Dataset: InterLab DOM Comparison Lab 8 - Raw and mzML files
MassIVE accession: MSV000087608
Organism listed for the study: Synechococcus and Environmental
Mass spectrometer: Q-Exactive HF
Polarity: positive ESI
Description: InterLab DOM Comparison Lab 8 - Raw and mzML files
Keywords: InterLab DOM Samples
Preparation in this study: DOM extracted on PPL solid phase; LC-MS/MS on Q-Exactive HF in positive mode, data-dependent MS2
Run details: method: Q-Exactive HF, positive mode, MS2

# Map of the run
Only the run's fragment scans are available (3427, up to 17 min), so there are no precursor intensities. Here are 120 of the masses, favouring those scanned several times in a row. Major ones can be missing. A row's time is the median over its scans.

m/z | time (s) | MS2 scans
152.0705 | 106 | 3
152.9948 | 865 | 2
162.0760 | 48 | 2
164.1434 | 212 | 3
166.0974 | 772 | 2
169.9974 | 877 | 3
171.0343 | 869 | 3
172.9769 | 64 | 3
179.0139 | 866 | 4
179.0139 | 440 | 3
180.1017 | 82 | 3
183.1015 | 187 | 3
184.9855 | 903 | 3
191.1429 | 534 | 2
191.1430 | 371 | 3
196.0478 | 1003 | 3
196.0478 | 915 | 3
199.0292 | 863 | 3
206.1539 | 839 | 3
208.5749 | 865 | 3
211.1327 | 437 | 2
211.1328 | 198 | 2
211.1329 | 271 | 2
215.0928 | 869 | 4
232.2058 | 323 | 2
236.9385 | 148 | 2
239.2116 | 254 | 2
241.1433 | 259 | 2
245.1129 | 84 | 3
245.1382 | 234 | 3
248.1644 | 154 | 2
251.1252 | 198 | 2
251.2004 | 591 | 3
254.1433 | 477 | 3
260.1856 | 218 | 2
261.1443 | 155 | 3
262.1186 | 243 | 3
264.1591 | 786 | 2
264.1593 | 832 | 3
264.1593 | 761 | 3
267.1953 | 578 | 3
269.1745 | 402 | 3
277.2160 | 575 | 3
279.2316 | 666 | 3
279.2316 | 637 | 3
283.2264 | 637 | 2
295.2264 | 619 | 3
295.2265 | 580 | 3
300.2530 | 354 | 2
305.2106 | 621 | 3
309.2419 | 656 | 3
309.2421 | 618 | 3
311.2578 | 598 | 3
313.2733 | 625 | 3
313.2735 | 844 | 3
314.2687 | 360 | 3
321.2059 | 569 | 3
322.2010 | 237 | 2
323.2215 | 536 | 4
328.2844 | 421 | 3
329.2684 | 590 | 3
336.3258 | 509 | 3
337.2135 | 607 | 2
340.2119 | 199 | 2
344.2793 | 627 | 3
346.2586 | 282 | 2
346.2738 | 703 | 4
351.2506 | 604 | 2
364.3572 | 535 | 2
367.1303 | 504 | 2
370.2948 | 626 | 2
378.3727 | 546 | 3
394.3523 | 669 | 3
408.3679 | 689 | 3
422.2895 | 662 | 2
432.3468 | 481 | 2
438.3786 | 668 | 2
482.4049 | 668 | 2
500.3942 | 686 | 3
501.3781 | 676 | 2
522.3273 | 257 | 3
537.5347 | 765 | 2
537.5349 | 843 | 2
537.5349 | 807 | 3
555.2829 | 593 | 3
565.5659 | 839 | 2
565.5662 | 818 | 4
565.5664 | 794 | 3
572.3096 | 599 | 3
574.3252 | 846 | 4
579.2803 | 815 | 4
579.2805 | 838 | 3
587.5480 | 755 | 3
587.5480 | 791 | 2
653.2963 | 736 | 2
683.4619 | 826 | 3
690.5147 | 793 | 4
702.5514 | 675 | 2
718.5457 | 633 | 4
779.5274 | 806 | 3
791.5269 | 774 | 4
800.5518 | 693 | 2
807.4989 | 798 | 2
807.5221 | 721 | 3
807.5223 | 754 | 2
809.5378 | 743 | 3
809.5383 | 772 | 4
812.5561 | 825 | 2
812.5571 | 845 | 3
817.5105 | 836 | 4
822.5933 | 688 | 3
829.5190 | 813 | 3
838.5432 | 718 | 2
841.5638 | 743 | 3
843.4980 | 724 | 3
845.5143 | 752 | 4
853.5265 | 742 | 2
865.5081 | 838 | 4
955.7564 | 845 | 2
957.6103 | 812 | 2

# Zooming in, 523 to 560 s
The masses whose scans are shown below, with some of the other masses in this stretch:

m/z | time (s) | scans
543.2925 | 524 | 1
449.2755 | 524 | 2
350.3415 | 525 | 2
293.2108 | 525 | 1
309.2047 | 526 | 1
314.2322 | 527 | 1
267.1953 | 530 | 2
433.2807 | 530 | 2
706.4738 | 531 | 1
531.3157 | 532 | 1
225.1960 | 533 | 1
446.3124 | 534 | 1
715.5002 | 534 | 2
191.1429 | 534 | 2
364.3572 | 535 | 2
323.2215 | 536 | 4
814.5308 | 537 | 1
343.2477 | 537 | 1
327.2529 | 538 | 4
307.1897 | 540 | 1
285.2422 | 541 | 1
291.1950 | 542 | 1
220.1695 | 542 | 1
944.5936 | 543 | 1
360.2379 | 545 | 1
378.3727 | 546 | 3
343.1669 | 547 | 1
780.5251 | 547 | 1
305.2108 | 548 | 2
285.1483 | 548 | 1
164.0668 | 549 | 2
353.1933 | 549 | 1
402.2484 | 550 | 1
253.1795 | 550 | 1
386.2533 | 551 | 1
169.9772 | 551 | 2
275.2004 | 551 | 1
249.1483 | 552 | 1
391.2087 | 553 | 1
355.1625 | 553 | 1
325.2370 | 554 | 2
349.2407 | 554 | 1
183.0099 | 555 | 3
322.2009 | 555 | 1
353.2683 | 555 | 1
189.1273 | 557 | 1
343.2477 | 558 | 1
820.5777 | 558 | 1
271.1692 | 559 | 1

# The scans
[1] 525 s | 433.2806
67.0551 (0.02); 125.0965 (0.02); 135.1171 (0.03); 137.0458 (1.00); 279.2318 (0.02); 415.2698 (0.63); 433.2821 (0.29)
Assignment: Best ion formula, uncertain: C23H37N4O4+. (p = 0.66).
Peaks:
m/z 137.0458 C5H5N4O+
m/z 433.2821 C23H37N4O4+ precursor

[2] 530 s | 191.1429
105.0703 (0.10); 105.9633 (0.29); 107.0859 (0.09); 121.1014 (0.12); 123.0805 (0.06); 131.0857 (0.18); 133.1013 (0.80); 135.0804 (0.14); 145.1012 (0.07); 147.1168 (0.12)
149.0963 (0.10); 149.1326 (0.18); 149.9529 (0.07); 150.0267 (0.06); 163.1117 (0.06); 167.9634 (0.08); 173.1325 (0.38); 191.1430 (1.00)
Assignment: Composition C13H19O+; not identified further. (p = 0.98).
Peaks:
m/z 105.0703 C8H9+
m/z 107.0859 C8H11+
m/z 121.1014 C9H13+
m/z 123.0805 C8H11O+
m/z 131.0857 C10H11+
m/z 133.1013 C10H13+
m/z 135.0804 C9H11O+
m/z 145.1012 C11H13+
m/z 147.1168 C11H15+
m/z 149.0963 C10H13O+
m/z 149.1326 C11H17+
m/z 163.1117 C11H15O+
m/z 173.1325 C13H17+
m/z 191.1430 C13H19O+ precursor

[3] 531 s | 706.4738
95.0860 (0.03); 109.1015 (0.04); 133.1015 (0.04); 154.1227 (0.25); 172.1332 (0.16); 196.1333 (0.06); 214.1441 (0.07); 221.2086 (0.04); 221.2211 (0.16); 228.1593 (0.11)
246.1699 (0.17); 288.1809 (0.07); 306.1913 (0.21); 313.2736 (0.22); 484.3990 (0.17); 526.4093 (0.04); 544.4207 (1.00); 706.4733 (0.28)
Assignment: Likely formula C36H67NO12 ([M+H]+, ion C36H68NO12+). (p = 0.86).
Peaks:
m/z 109.1015 C8H13+
m/z 154.1227 C9H16NO+
m/z 172.1332 C9H18NO2+
m/z 196.1333 C11H18NO2+
m/z 214.1441 C11H20NO3+
m/z 228.1593 C12H22NO3+
m/z 246.1699 C12H24NO4+
m/z 288.1809 C14H26NO5+
m/z 306.1913 C14H28NO6+
m/z 313.2736 C19H37O3+
m/z 484.3990 C28H54NO5+
m/z 544.4207 C30H58NO7+
m/z 706.4733 C36H68NO12+ precursor

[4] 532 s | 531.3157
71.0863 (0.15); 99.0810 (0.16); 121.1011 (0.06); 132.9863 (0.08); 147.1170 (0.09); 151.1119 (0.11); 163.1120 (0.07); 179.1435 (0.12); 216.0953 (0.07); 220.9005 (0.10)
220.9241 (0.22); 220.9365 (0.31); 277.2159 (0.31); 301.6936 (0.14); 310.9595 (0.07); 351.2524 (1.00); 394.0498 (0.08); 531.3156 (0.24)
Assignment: Best ion formula, uncertain: C27H47O10+.

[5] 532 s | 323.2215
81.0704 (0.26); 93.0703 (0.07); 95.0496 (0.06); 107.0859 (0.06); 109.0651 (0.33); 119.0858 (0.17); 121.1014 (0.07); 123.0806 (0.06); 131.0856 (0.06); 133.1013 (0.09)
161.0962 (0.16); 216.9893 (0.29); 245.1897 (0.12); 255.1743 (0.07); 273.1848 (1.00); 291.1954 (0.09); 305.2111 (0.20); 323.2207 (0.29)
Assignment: Composition C19H31O4+; not identified further. (p = 1.00).
Peaks:
m/z 81.0704 C6H9+
m/z 93.0703 C7H9+
m/z 95.0496 C6H7O+
m/z 107.0859 C8H11+
m/z 109.0651 C7H9O+
m/z 119.0858 C9H11+
m/z 121.1014 C9H13+
m/z 123.0806 C8H11O+
m/z 131.0856 C10H11+
m/z 133.1013 C10H13+
m/z 161.0962 C11H13O+
m/z 245.1897 C17H25O+
m/z 255.1743 C18H23O+
m/z 273.1848 C18H25O2+
m/z 291.1954 C18H27O3+
m/z 305.2111 C19H29O3+
m/z 323.2207 C19H31O4+ precursor

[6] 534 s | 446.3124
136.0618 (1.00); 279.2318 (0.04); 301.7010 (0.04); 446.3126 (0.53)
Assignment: Best ion formula, uncertain: C24H40N5O3+. (p = 0.52).
Chance of each structure for C24H39N5O3 [M+H]+:
0.11 COC(=O)CCCCCCCCCCCCCCCCC(=O)Nc1ncnc2nc[nH]c12 (in silico)
0.89 something else
Peaks:
m/z 136.0618 C5H6N5+
m/z 446.3126 C24H40N5O3+ precursor

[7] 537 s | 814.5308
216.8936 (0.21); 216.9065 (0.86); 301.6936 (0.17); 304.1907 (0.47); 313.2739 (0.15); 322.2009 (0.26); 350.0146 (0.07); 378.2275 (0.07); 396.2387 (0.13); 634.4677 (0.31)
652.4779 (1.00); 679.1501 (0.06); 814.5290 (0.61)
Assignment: Best ion formula, uncertain: C43H76NO13+. (p = 0.54).
Peaks:
m/z 304.1907 C18H26NO3+
m/z 313.2739 C19H37O3+
m/z 322.2009 C18H28NO4+
m/z 378.2275 C21H32NO5+
m/z 396.2387 C21H34NO6+
m/z 634.4677 C37H64NO7+
m/z 652.4779 C37H66NO8+
m/z 814.5290 C43H76NO13+ precursor

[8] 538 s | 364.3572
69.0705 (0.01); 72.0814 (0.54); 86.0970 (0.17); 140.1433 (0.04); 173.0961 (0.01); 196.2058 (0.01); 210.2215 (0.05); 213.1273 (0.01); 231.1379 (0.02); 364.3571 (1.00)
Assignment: Composition C24H46NO+; not identified further. (p = 1.00).
Chance of each structure for C24H47NO2 [M+H-H2O]+:
0.08 3-methyl-2-[[(Z)-octadec-9-enyl]amino]pentanoic acid, CCCCCCCCC=CCCCCCCCCNC(C(=O)O)C(C)CC
0.05 4-methyl-2-[[(Z)-octadec-9-enyl]amino]pentanoic acid, CCCCCCCCC=CCCCCCCCCNC(CC(C)C)C(=O)O
0.87 something else
Peaks:
m/z 72.0814 C4H10N+
m/z 86.0970 C5H12N+
m/z 140.1433 C9H18N+
m/z 210.2215 C14H28N+
m/z 364.3571 C24H46NO+ precursor

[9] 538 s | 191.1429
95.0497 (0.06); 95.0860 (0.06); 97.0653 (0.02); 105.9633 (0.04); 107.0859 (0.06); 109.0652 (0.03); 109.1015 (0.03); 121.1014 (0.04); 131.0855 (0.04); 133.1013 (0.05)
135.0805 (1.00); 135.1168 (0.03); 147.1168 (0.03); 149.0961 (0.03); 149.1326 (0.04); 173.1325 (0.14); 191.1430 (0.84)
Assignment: Composition C13H19O+; not identified further. (p = 1.00).
Chance of each structure:
0.13 4-(2,6,6-trimethylcyclohex-2-en-1-ylidene)but-3-en-2-one, CC(=O)C=C=C1C(C)=CCCC1(C)C as [M+H]+
0.06 hydroxy-beta-ionone, CC(=O)C=CC1=C(C)CC(O)CC1(C)C as [M+H-H2O]+
0.81 something else
Peaks:
m/z 95.0497 C6H7O+
m/z 95.0860 C7H11+
m/z 107.0859 C8H11+
m/z 121.1014 C9H13+
m/z 131.0855 C10H11+
m/z 133.1013 C10H13+
m/z 135.0805 C9H11O+
m/z 149.1326 C11H17+
m/z 173.1325 C13H17+
m/z 191.1430 C13H19O+ precursor

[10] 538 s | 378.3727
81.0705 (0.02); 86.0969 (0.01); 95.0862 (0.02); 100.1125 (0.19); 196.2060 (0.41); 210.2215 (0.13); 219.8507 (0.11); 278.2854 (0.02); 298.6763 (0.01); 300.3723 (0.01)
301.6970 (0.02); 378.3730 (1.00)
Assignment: Composition C25H48NO+; not identified further. (p = 0.96).
Peaks:
m/z 81.0705 C6H9+
m/z 95.0862 C7H11+
m/z 100.1125 C6H14N+
m/z 196.2060 C13H26N+
m/z 210.2215 C14H28N+
m/z 378.3730 C25H48NO+ precursor

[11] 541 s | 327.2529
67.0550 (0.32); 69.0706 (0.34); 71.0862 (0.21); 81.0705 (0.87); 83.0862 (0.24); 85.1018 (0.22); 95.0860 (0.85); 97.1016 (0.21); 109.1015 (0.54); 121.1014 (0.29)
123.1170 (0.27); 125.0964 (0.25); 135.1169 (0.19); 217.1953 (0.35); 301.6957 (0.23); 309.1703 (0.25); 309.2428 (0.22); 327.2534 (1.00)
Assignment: Composition C19H35O4+; not identified further. (p = 1.00).
Peaks:
m/z 67.0550 C5H7+
m/z 69.0706 C5H9+
m/z 71.0862 C5H11+
m/z 81.0705 C6H9+
m/z 83.0862 C6H11+
m/z 85.1018 C6H13+
m/z 95.0860 C7H11+
m/z 97.1016 C7H13+
m/z 109.1015 C8H13+
m/z 121.1014 C9H13+
m/z 123.1170 C9H15+
m/z 125.0964 C8H13O+
m/z 135.1169 C10H15+
m/z 217.1953 C16H25+
m/z 309.2428 C19H33O3+
m/z 327.2534 C19H35O4+ precursor

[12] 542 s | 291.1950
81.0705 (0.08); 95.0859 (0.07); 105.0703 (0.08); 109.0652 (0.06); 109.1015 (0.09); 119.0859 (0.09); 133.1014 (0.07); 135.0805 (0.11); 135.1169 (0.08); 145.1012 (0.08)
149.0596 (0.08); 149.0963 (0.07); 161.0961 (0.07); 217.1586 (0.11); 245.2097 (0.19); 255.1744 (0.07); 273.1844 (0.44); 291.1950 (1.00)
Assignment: Composition C18H27O3+; not identified further. (p = 1.00).
Peaks:
m/z 81.0705 C6H9+
m/z 95.0859 C7H11+
m/z 105.0703 C8H9+
m/z 109.0652 C7H9O+
m/z 109.1015 C8H13+
m/z 119.0859 C9H11+
m/z 133.1014 C10H13+
m/z 135.0805 C9H11O+
m/z 135.1169 C10H15+
m/z 145.1012 C11H13+
m/z 149.0596 C9H9O2+
m/z 149.0963 C10H13O+
m/z 161.0961 C11H13O+
m/z 217.1586 C15H21O+
m/z 255.1744 C18H23O+
m/z 273.1844 C18H25O2+
m/z 291.1950 C18H27O3+ precursor

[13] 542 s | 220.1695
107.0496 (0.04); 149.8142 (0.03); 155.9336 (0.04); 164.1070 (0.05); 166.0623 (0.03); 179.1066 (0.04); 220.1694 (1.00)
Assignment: Best ion formula, uncertain: C14H22NO+.

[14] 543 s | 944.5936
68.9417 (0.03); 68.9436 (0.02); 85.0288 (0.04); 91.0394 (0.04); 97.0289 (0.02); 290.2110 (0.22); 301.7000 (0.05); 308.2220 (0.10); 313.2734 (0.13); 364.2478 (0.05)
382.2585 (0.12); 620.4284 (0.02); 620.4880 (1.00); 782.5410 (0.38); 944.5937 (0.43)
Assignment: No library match. Formula: undetermined. Losses from the precursor: C6H10O5 to 782.5410, C12H20O10 to 620.4880.

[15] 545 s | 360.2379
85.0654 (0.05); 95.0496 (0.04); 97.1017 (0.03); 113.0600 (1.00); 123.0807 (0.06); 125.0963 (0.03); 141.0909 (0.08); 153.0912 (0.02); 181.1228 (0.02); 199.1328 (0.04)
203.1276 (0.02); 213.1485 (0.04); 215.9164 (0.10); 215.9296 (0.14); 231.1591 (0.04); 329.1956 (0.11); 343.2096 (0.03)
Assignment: Likely formula C18H30O6 ([M+NH4]+, ion C18H34NO6+). (p = 0.83).
Peaks:
m/z 85.0654 C5H9O+
m/z 95.0496 C6H7O+
m/z 113.0600 C6H9O2+
m/z 123.0807 C8H11O+
m/z 141.0909 C8H13O2+
m/z 231.1591 C12H23O4+
m/z 329.1956 C17H29O6+

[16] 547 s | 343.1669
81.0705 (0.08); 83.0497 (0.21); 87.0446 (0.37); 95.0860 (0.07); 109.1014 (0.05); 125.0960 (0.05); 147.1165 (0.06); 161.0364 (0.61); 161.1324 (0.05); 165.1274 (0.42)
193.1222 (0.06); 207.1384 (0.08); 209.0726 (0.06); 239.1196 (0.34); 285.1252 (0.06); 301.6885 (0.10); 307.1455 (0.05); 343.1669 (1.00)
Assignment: Best ion formula, uncertain: C19H28KO3+. Another ion of the same compound would help confirm this. (p = 0.88).
Peaks:
m/z 81.0705 C6H9+
m/z 83.0497 C5H7O+
m/z 87.0446 C4H7O2+
m/z 95.0860 C7H11+
m/z 109.1014 C8H13+
m/z 125.0960 C8H13O+
m/z 147.1165 C11H15+
m/z 161.0364 C8H10KO+
m/z 161.1324 C12H17+
m/z 165.1274 C11H17O+
m/z 193.1222 C12H17O2+
m/z 207.1384 C13H19O2+
m/z 209.0726 C13H14K+
m/z 239.1196 C15H20K+
m/z 285.1252 C16H22KO2+
m/z 307.1455 C19H24KO+
m/z 343.1669 C19H28KO3+ precursor

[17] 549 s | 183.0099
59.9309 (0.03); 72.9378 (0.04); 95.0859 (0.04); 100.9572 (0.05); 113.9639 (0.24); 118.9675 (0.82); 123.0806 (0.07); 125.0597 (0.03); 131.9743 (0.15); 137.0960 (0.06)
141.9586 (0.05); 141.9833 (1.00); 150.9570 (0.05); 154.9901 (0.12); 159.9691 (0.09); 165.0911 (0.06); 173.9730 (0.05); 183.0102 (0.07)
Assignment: Reads as inorganic or metal-containing ion. (p = 0.80)

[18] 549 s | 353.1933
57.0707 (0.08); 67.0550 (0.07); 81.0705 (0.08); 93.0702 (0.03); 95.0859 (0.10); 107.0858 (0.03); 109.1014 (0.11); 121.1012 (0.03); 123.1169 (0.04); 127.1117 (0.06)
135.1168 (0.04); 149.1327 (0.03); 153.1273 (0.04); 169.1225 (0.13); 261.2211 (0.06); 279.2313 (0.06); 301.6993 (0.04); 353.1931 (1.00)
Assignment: Best ion formula, uncertain: C17H30NaO6+. Another ion of the same compound would help confirm this. (p = 0.75).
Peaks:
m/z 57.0707 C4H9+
m/z 67.0550 C5H7+
m/z 81.0705 C6H9+
m/z 93.0702 C7H9+
m/z 95.0859 C7H11+
m/z 107.0858 C8H11+
m/z 109.1014 C8H13+
m/z 121.1012 C9H13+
m/z 123.1169 C9H15+
m/z 127.1117 C8H15O+
m/z 135.1168 C10H15+
m/z 149.1327 C11H17+
m/z 153.1273 C10H17O+
m/z 169.1225 C10H17O2+
m/z 353.1931 C17H30NaO6+ precursor

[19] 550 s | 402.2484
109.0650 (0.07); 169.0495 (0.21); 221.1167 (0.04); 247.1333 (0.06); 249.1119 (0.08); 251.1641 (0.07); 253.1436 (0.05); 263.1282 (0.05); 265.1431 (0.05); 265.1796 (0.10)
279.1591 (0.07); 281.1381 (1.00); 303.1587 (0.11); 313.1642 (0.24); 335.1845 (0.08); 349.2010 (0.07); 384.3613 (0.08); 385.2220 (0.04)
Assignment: Likely formula C20H32O7 ([M+NH4]+, ion C20H36NO7+). Much of the strong signal is not assigned to this ion.

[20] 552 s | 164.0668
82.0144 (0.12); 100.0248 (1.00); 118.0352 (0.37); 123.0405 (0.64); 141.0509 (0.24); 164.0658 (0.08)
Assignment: Likely magnesium adduct ion: MgC6H10N3O+. (p = 0.56)

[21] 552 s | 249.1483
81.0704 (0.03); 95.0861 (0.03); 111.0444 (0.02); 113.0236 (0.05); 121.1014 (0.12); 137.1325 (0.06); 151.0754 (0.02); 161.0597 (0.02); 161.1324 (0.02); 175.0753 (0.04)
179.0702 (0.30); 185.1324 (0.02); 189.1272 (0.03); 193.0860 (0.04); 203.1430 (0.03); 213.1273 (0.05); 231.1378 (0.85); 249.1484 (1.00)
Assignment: Likely formula C15H20O3 ([M+H]+, ion C15H21O3+). (p = 0.77).
Peaks:
m/z 113.0236 C5H5O3+
m/z 121.1014 C9H13+
m/z 137.1325 C10H17+
m/z 175.0753 C11H11O2+
m/z 179.0702 C10H11O3+
m/z 193.0860 C11H13O3+
m/z 213.1273 C15H17O+
m/z 231.1378 C15H19O2+
m/z 249.1484 C15H21O3+ precursor

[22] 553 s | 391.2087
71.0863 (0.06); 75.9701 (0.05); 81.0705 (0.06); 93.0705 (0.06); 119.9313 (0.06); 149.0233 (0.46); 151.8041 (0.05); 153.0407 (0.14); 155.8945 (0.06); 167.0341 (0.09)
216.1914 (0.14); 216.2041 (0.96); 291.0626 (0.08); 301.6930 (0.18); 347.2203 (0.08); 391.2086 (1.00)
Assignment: Best ion formula, uncertain: C20H32NaO6+.

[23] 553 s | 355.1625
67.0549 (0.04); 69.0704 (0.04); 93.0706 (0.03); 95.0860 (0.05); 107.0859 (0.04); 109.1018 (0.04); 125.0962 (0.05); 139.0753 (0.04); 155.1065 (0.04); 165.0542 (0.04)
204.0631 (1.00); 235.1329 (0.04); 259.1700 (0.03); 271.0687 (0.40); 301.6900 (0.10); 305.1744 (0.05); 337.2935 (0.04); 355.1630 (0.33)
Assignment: Likely Isoxaben, CCC(C)(CC)c1cc(NC(=O)c2c(OC)cccc2OC)on1 (C18H24N2O4, [M+Na]+). (p = 0.71). Likely class: Benzene and substituted derivatives.
Chance of each structure for C18H24N2O4 [M+Na]+:
0.71 Isoxaben, CCC(C)(CC)c1cc(NC(=O)c2c(OC)cccc2OC)on1
0.03 10-(2-cyanoprop-2-enoyloxy)decyl 2-cyanoprop-2-enoate, C=C(C#N)C(=O)OCCCCCCCCCCOC(=O)C(=C)C#N
0.26 something else
Peaks:
m/z 67.0549 C5H7+
m/z 95.0860 C7H11+
m/z 107.0859 C8H11+
m/z 125.0962 C8H13O+
m/z 139.0753 C8H11O2+ from *c1c(OC)cccc1OC
m/z 204.0631 C9H11NNaO3+
m/z 235.1329 C14H19O3+
m/z 271.0687 C12H12N2NaO4+
m/z 355.1630 C18H24N2NaO4+ precursor

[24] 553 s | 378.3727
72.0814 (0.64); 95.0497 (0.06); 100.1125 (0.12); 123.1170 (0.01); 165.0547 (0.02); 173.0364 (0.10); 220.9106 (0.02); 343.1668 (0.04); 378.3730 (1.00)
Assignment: Likely formula C25H47NO ([M+H]+, ion C25H48NO+). (p = 0.70).
Peaks:
m/z 72.0814 C4H10N+
m/z 95.0497 C6H7O+
m/z 100.1125 C6H14N+
m/z 378.3730 C25H48NO+ precursor

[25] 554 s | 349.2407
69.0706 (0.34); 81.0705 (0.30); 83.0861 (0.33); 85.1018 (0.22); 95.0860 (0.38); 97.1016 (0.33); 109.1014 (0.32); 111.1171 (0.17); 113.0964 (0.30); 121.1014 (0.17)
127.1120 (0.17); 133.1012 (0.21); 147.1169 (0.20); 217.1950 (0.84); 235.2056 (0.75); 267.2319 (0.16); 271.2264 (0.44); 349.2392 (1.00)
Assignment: Best ion formula, uncertain: C18H37O4S+. Another ion of the same compound would help confirm this. (p = 0.77).
Peaks:
m/z 69.0706 C5H9+
m/z 81.0705 C6H9+
m/z 83.0861 C6H11+
m/z 85.1018 C6H13+
m/z 95.0860 C7H11+
m/z 97.1016 C7H13+
m/z 109.1014 C8H13+
m/z 111.1171 C8H15+
m/z 113.0964 C7H13O+
m/z 121.1014 C9H13+
m/z 127.1120 C8H15O+
m/z 133.1012 C10H13+
m/z 147.1169 C11H15+
m/z 217.1950 C16H25+
m/z 235.2056 C16H27O+
m/z 267.2319 C17H31O2+
m/z 271.2264 C16H31O3+
m/z 349.2392 C18H37O4S+ precursor

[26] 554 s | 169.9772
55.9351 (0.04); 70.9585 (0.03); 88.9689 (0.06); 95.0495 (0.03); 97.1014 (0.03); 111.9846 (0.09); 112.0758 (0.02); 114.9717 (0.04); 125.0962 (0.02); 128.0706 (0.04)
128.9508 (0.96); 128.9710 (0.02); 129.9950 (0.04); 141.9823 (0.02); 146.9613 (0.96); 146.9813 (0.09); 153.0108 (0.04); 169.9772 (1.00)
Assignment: Reads as inorganic or metal-containing ion. (p = 0.80)

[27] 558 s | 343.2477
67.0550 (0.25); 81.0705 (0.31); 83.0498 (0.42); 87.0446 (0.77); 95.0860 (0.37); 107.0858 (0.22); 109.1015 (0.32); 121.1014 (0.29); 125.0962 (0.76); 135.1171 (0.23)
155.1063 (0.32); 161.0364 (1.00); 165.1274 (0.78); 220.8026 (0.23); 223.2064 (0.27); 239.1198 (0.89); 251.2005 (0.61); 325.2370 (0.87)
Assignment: Composition C19H35O5+; not identified further. (p = 0.98).
Peaks:
m/z 67.0550 C5H7+
m/z 81.0705 C6H9+
m/z 83.0498 C5H7O+
m/z 87.0446 C4H7O2+
m/z 95.0860 C7H11+
m/z 107.0858 C8H11+
m/z 109.1015 C8H13+
m/z 121.1014 C9H13+
m/z 125.0962 C8H13O+
m/z 135.1171 C10H15+
m/z 155.1063 C9H15O2+
m/z 165.1274 C11H17O+
m/z 223.2064 C15H27O+
m/z 251.2005 C16H27O2+
m/z 325.2370 C19H33O4+

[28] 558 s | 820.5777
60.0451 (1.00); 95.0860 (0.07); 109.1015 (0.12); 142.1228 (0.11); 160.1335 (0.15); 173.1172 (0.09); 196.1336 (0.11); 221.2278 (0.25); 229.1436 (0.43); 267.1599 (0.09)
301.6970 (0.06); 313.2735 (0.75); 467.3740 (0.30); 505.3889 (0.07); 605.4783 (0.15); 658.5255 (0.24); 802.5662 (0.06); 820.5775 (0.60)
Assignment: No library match. Formula: undetermined. Losses from the precursor: C6H10O5 to 658.5255. Low-mass fragments fit 173.1172 C9H17O3+, 160.1335 C8H18NO2+, 142.1228 C8H16NO+, 109.1015 C8H13+, 95.0860 C7H11+.

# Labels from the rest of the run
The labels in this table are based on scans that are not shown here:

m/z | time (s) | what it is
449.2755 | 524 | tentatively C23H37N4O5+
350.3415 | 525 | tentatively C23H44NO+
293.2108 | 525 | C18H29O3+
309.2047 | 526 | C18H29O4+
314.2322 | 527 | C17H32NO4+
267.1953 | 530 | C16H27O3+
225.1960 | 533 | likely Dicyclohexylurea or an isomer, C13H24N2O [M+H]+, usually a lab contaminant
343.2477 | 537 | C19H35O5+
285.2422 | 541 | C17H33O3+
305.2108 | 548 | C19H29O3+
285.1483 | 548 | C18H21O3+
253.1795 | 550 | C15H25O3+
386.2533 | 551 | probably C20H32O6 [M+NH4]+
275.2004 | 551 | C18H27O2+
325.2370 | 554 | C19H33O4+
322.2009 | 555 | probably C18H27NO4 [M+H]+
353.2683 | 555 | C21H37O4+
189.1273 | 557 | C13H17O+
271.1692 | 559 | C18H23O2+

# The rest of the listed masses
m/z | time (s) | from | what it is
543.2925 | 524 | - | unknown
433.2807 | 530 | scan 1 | tentatively C23H37N4O4+
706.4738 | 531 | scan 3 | probably C36H67NO12 [M+H]+
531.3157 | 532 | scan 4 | tentatively C27H47O10+
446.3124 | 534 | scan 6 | tentatively C24H40N5O3+
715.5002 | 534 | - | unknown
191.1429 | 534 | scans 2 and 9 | C13H19O+
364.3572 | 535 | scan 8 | C24H46NO+
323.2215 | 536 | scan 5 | C19H31O4+
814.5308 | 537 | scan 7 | tentatively C43H76NO13+
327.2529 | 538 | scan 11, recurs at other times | C19H35O4+ (perhaps background, or a peak's tail)
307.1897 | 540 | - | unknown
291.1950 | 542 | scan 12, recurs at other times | C18H27O3+ (perhaps background, or a peak's tail)
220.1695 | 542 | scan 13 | tentatively C14H22NO+
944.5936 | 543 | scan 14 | unknown
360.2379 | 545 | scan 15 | probably C18H30O6 [M+NH4]+
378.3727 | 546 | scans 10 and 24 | probably C25H47NO [M+H]+
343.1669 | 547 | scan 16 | tentatively C19H28KO3+
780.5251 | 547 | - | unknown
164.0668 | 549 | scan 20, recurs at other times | probably a magnesium adduct ion (perhaps background, or a peak's tail)
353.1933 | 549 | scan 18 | tentatively C17H30NaO6+
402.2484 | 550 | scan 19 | probably C20H32O7 [M+NH4]+ (the spectrum may be mixed)
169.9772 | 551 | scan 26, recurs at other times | probably an inorganic or metal-containing ion (perhaps background, or a peak's tail)
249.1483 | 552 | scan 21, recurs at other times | probably C15H20O3 [M+H]+ (perhaps background, or a peak's tail)
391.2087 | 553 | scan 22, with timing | probably [M+Na]+ of the molecule that gives 386.2533 (C20H32O6)
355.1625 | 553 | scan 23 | likely Isoxaben, C18H24N2O4 [M+Na]+
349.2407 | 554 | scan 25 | tentatively C18H37O4S+
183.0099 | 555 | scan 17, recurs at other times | probably an inorganic or metal-containing ion (perhaps background, or a peak's tail)
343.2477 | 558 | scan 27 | C19H35O5+
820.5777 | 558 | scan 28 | unknown

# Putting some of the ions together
- At 551 s, 2 masses probably come from one molecule, C20H32O6: 386.2533 [M+NH4]+ and 391.2087 [M+Na]+.